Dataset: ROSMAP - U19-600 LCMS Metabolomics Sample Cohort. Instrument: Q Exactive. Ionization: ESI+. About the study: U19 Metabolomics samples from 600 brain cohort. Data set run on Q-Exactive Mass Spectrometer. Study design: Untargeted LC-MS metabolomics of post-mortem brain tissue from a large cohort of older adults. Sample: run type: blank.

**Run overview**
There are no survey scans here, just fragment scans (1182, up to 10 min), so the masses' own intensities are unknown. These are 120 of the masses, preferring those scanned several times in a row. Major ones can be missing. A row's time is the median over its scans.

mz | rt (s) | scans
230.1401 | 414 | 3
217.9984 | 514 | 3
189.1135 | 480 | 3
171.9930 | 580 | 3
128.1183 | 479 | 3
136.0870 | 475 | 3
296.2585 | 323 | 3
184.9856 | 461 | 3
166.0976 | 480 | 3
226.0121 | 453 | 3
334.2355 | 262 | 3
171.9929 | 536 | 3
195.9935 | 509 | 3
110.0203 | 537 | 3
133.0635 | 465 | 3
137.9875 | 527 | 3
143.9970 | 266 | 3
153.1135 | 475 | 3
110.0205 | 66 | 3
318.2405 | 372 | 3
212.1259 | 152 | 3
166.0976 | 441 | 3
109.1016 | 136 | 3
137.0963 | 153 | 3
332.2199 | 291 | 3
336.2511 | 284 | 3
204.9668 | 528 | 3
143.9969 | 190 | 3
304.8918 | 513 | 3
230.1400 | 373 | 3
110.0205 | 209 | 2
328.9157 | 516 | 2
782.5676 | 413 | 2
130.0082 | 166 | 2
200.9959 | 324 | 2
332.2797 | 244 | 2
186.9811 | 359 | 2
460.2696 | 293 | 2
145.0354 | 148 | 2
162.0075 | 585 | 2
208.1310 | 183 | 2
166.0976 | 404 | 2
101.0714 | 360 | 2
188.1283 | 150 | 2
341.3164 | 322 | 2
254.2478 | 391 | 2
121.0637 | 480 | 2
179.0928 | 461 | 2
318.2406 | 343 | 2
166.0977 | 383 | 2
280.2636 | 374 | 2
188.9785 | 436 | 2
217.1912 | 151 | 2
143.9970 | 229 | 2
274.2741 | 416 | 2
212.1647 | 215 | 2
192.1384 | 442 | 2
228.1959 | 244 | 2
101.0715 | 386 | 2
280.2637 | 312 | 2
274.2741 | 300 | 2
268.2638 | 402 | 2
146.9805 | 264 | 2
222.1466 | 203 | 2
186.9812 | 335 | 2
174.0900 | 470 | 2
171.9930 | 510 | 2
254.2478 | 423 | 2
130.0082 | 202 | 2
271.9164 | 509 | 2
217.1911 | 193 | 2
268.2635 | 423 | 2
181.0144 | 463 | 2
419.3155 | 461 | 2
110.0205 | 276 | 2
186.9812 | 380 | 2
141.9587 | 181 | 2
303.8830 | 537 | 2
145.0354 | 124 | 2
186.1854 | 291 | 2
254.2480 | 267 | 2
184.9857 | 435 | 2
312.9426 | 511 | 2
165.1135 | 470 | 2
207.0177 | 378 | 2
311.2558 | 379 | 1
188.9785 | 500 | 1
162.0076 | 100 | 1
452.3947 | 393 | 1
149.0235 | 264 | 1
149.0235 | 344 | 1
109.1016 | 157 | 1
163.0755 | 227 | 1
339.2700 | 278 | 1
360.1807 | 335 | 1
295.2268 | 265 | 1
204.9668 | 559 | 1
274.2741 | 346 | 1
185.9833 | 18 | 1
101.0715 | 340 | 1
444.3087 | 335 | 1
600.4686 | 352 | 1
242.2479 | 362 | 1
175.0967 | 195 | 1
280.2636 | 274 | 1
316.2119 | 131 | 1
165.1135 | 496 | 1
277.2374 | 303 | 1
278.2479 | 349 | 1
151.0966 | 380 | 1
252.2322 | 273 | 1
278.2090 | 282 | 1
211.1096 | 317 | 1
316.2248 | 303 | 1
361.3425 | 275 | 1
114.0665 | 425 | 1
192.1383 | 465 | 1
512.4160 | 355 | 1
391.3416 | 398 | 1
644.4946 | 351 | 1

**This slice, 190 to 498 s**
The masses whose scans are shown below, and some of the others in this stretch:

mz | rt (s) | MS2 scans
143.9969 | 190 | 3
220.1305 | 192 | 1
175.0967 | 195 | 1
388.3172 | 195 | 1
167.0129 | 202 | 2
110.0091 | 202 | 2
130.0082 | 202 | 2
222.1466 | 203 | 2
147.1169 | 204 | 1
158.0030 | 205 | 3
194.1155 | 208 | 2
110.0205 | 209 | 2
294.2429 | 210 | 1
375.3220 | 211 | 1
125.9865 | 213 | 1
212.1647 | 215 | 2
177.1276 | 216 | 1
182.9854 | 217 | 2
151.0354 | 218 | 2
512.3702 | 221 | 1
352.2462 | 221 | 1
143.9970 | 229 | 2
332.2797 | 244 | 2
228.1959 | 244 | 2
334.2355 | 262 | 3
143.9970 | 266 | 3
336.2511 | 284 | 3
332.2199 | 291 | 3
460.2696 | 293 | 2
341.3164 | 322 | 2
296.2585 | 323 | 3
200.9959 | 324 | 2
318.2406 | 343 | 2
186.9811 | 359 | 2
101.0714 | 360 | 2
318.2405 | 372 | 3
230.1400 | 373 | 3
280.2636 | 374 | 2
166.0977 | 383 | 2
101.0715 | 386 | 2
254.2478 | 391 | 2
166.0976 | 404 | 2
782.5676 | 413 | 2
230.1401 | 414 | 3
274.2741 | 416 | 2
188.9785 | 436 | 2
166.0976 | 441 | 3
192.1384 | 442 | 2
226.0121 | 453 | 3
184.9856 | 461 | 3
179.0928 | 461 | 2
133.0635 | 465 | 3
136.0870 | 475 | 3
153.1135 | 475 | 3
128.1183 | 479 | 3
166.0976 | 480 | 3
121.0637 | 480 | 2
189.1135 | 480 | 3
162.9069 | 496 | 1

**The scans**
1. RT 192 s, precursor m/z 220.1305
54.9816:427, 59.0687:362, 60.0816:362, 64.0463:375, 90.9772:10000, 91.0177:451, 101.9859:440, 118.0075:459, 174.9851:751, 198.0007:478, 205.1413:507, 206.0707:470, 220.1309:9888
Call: Tentative composition C11H19NNaO2+. This ion alone may not settle the call. Some main peaks are unassigned, so the spectrum may be mixed.

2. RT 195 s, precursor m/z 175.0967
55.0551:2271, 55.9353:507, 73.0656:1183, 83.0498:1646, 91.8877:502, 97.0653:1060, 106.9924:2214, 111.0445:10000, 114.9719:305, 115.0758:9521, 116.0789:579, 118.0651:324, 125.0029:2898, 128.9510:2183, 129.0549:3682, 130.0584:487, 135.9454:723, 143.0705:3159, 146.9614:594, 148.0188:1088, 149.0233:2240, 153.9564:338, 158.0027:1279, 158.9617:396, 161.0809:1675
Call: Likely Dimethyl adipate, COC(=O)CCCCC(=O)OC (C8H14O4, [M+H]+). Likely class: Fatty Acyls.
Fragment ions: m/z 55.0551 C4H7+ loss of C4H8O4; m/z 73.0656 C4H9O+ loss of C4H6O3; m/z 83.0498 C5H7O+ loss of C3H8O3; m/z 97.0653 C6H9O+ loss of C2H6O3; m/z 111.0445 C6H7O2+; m/z 115.0758 C6H11O2+ loss of C2H4O2; m/z 129.0549 C6H9O3+ loss of C2H6O; m/z 143.0705 C7H11O3+ loss of CH4O; m/z 161.0809 C7H13O4+ loss of CH2
Possible structures for C8H14O4 [M+H]+ (probability): Dimethyl adipate, COC(=O)CCCCC(=O)OC: 0.76; something else: 0.24

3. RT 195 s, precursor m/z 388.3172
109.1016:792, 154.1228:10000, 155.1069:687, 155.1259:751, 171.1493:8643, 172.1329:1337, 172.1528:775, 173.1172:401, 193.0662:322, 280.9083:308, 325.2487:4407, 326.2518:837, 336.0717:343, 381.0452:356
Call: Formula candidates: C20H42N3O4+ 0.16. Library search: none.

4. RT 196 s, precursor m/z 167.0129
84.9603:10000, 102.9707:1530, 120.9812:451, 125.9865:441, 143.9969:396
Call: Likely inorganic or metal-containing ion.

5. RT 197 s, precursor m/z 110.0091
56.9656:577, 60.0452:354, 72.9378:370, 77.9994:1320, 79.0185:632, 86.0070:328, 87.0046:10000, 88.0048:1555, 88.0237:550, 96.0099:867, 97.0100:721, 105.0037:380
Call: Reads as magnesium adduct ion (MgC3H4NO2+).

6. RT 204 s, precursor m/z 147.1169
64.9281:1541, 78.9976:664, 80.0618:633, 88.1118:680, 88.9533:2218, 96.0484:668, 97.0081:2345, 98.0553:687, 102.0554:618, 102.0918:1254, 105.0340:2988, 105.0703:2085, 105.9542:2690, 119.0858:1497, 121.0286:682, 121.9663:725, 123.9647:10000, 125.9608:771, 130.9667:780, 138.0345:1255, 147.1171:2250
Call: Tentative composition C11H15+. May be an in-source fragment. Some main peaks are unassigned, so the spectrum may be mixed.

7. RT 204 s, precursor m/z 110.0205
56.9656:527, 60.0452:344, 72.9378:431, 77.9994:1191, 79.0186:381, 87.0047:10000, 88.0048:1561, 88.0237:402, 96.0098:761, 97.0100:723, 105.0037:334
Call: Likely inorganic or metal-containing ion. This scan alone may not settle the call.

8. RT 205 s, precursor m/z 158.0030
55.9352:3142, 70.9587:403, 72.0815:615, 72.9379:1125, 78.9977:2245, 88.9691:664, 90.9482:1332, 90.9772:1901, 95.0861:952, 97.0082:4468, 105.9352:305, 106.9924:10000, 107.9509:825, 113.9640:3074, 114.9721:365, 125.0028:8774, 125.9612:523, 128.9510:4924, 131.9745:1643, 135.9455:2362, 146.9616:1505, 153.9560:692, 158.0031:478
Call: Formula: undetermined. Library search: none.

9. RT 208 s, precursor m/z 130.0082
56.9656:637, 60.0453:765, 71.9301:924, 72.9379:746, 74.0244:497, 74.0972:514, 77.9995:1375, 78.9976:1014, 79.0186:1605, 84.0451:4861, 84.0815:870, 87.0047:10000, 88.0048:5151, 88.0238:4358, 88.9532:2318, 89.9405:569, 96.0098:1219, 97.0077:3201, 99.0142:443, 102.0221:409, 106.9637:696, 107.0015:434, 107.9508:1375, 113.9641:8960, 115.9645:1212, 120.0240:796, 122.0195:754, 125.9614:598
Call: Formula: undetermined. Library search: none.

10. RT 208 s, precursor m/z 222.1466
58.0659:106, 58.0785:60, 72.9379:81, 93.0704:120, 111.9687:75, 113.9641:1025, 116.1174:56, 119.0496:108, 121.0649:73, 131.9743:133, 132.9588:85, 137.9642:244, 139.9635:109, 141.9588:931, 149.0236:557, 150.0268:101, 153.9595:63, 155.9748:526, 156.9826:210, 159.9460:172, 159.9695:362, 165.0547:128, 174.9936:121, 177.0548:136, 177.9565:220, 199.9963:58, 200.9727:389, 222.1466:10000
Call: Ion formula C11H21NNaO2+; adduct and structure open. This ion alone may not settle the call.

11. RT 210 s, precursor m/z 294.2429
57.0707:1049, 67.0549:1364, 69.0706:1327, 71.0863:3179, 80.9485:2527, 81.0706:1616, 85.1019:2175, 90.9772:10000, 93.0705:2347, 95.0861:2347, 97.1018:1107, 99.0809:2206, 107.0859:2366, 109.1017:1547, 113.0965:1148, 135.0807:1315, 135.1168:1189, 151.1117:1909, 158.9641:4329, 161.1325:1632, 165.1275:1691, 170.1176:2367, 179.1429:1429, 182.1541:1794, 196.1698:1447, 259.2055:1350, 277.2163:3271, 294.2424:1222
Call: Tentative composition C18H32NO2+.
Fragment ions: m/z 57.0707 C4H9+; m/z 67.0549 C5H7+; m/z 69.0706 C5H9+; m/z 71.0863 C5H11+; m/z 81.0706 C6H9+; m/z 85.1019 C6H13+; m/z 93.0705 C7H9+; m/z 95.0861 C7H11+ loss of C11H21NO2; m/z 97.1018 C7H13+ loss of C11H19NO2; m/z 99.0809 C6H11O+ loss of C12H21NO; m/z 107.0859 C8H11+ loss of C10H21NO2; m/z 109.1017 C8H13+ loss of C10H19NO2; m/z 113.0965 C7H13O+ loss of C11H19NO; m/z 135.0807 C9H11O+ loss of C9H21NO; m/z 135.1168 C10H15+ loss of C8H17NO2; m/z 151.1117 C10H15O+ loss of C8H17NO; m/z 161.1325 C12H17+ loss of C6H15NO2; m/z 165.1275 C11H17O+ loss of C7H15NO; m/z 170.1176 C9H16NO2+ loss of C9H16; m/z 179.1429 C12H19O+ loss of C6H13NO; m/z 182.1541 C11H20NO+ loss of C7H12O; m/z 196.1698 C12H22NO+ loss of C6H10O; m/z 277.2163 C18H29O2+ loss of NH3; m/z 294.2424 precursor

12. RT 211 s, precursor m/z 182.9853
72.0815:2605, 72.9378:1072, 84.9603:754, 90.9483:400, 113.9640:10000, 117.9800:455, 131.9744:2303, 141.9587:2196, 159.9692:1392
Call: Reads as iron adduct ion (FeC5H7N2O2+).

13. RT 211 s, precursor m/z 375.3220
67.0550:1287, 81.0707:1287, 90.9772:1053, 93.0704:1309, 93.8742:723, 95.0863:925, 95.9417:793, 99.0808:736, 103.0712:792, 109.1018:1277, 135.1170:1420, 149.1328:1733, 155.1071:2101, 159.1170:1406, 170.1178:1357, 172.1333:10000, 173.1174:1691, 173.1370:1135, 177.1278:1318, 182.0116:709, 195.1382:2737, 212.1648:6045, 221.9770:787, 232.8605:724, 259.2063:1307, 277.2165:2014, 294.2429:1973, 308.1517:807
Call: Formula candidates: C20H43N2O4+ 0.46. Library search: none.

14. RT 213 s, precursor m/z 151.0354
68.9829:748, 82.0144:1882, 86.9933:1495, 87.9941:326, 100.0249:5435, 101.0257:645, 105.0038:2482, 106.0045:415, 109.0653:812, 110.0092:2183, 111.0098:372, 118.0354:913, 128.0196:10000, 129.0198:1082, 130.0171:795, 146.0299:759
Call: Reads as magnesium adduct ion (MgC5H7N2O2+).

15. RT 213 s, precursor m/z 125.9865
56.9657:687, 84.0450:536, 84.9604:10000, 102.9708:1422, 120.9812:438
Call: Reads as calcium adduct ion (CaC3H4NO2+).

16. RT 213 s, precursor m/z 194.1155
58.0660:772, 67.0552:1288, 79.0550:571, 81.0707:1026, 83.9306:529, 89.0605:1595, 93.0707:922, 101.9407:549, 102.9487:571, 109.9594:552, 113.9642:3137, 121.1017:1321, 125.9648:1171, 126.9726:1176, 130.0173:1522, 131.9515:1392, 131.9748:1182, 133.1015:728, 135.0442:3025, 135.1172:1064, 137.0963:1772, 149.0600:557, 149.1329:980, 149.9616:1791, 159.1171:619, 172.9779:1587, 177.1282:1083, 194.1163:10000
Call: Likely inorganic or metal-containing ion. This scan alone may not settle the call.

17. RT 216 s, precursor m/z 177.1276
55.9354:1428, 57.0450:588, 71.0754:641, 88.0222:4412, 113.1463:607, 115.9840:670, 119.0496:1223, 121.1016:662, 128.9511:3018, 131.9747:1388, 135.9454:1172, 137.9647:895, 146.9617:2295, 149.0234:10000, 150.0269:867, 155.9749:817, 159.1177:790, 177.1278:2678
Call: Ion formula C12H17O+; adduct and structure open. This ion alone may not settle the call. Some main peaks are unassigned, so the spectrum may be mixed.

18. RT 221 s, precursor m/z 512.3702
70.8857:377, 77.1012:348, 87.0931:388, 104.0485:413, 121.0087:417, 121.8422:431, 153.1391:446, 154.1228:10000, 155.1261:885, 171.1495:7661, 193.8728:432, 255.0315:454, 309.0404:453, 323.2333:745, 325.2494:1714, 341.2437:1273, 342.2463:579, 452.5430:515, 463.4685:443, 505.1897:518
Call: Formula candidates: C27H50N3O6+ 0.19. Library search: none.

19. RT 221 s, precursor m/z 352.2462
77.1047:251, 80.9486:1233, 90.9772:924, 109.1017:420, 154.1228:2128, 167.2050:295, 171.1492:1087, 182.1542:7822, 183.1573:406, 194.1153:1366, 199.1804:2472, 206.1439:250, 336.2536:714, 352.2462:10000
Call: Tentative composition C18H35NNaO4+. This ion alone may not settle the call.
Fragment ions: m/z 109.1017 C8H13+; m/z 154.1228 C9H16NO+ loss of C9H19NaO3; m/z 182.1542 C11H20NO+ loss of C7H15NaO3; m/z 194.1153 C9H17NNaO2+ loss of C9H18O2; m/z 352.2462 precursor

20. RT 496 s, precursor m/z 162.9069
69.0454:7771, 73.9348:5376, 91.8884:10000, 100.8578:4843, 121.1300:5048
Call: Likely inorganic or metal-containing ion.

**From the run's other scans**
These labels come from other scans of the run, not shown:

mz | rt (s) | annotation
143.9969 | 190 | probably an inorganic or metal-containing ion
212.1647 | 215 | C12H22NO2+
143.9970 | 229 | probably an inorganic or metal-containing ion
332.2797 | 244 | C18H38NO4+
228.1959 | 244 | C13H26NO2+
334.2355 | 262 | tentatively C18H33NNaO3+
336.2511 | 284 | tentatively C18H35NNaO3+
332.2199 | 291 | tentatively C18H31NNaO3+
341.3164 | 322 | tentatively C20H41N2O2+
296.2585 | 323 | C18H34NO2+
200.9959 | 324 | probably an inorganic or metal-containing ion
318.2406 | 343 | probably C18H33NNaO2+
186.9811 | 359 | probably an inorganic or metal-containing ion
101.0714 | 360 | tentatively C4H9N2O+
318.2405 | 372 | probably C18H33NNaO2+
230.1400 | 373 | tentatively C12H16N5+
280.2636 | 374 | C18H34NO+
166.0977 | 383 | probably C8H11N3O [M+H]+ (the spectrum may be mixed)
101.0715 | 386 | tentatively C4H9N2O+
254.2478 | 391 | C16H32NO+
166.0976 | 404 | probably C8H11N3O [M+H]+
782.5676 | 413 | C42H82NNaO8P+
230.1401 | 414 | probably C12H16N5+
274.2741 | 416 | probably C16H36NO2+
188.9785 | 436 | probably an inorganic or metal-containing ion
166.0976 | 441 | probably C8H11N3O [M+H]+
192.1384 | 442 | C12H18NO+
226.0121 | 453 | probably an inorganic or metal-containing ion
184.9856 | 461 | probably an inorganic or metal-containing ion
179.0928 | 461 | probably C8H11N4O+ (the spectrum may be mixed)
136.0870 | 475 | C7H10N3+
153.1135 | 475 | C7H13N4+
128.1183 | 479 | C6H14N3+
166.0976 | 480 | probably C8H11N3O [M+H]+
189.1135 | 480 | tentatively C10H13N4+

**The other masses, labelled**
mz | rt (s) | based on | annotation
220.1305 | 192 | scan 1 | tentatively C11H19NNaO2+ (the spectrum may be mixed)
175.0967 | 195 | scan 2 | likely Dimethyl adipate, C8H14O4 [M+H]+, usually a lab contaminant
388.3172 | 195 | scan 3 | not assigned
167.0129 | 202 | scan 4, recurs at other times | probably an inorganic or metal-containing ion (perhaps background, or a peak's tail)
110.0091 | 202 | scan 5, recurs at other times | probably a magnesium adduct ion (perhaps background, or a peak's tail)
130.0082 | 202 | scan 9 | not assigned
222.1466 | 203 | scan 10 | probably C11H21NNaO2+
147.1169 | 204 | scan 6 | tentatively C11H15+ (the spectrum may be mixed)
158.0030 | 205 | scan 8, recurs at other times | not assigned (perhaps background, or a peak's tail)
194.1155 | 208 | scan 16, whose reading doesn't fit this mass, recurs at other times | not assigned (perhaps background, or a peak's tail)
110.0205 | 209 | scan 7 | probably an inorganic or metal-containing ion
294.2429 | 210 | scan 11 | tentatively C18H32NO2+
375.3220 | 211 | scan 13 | not assigned
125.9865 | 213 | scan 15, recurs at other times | probably a calcium adduct ion (perhaps background, or a peak's tail)
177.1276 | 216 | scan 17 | probably C12H17O+ (the spectrum may be mixed)
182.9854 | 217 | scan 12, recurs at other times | probably an iron adduct ion (perhaps background, or a peak's tail)
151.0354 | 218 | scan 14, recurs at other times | probably a magnesium adduct ion (perhaps background, or a peak's tail)
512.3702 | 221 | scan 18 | not assigned
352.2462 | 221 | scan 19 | tentatively C18H35NNaO4+
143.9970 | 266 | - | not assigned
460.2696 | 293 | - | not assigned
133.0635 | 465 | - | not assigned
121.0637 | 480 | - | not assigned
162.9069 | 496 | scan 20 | probably an inorganic or metal-containing ion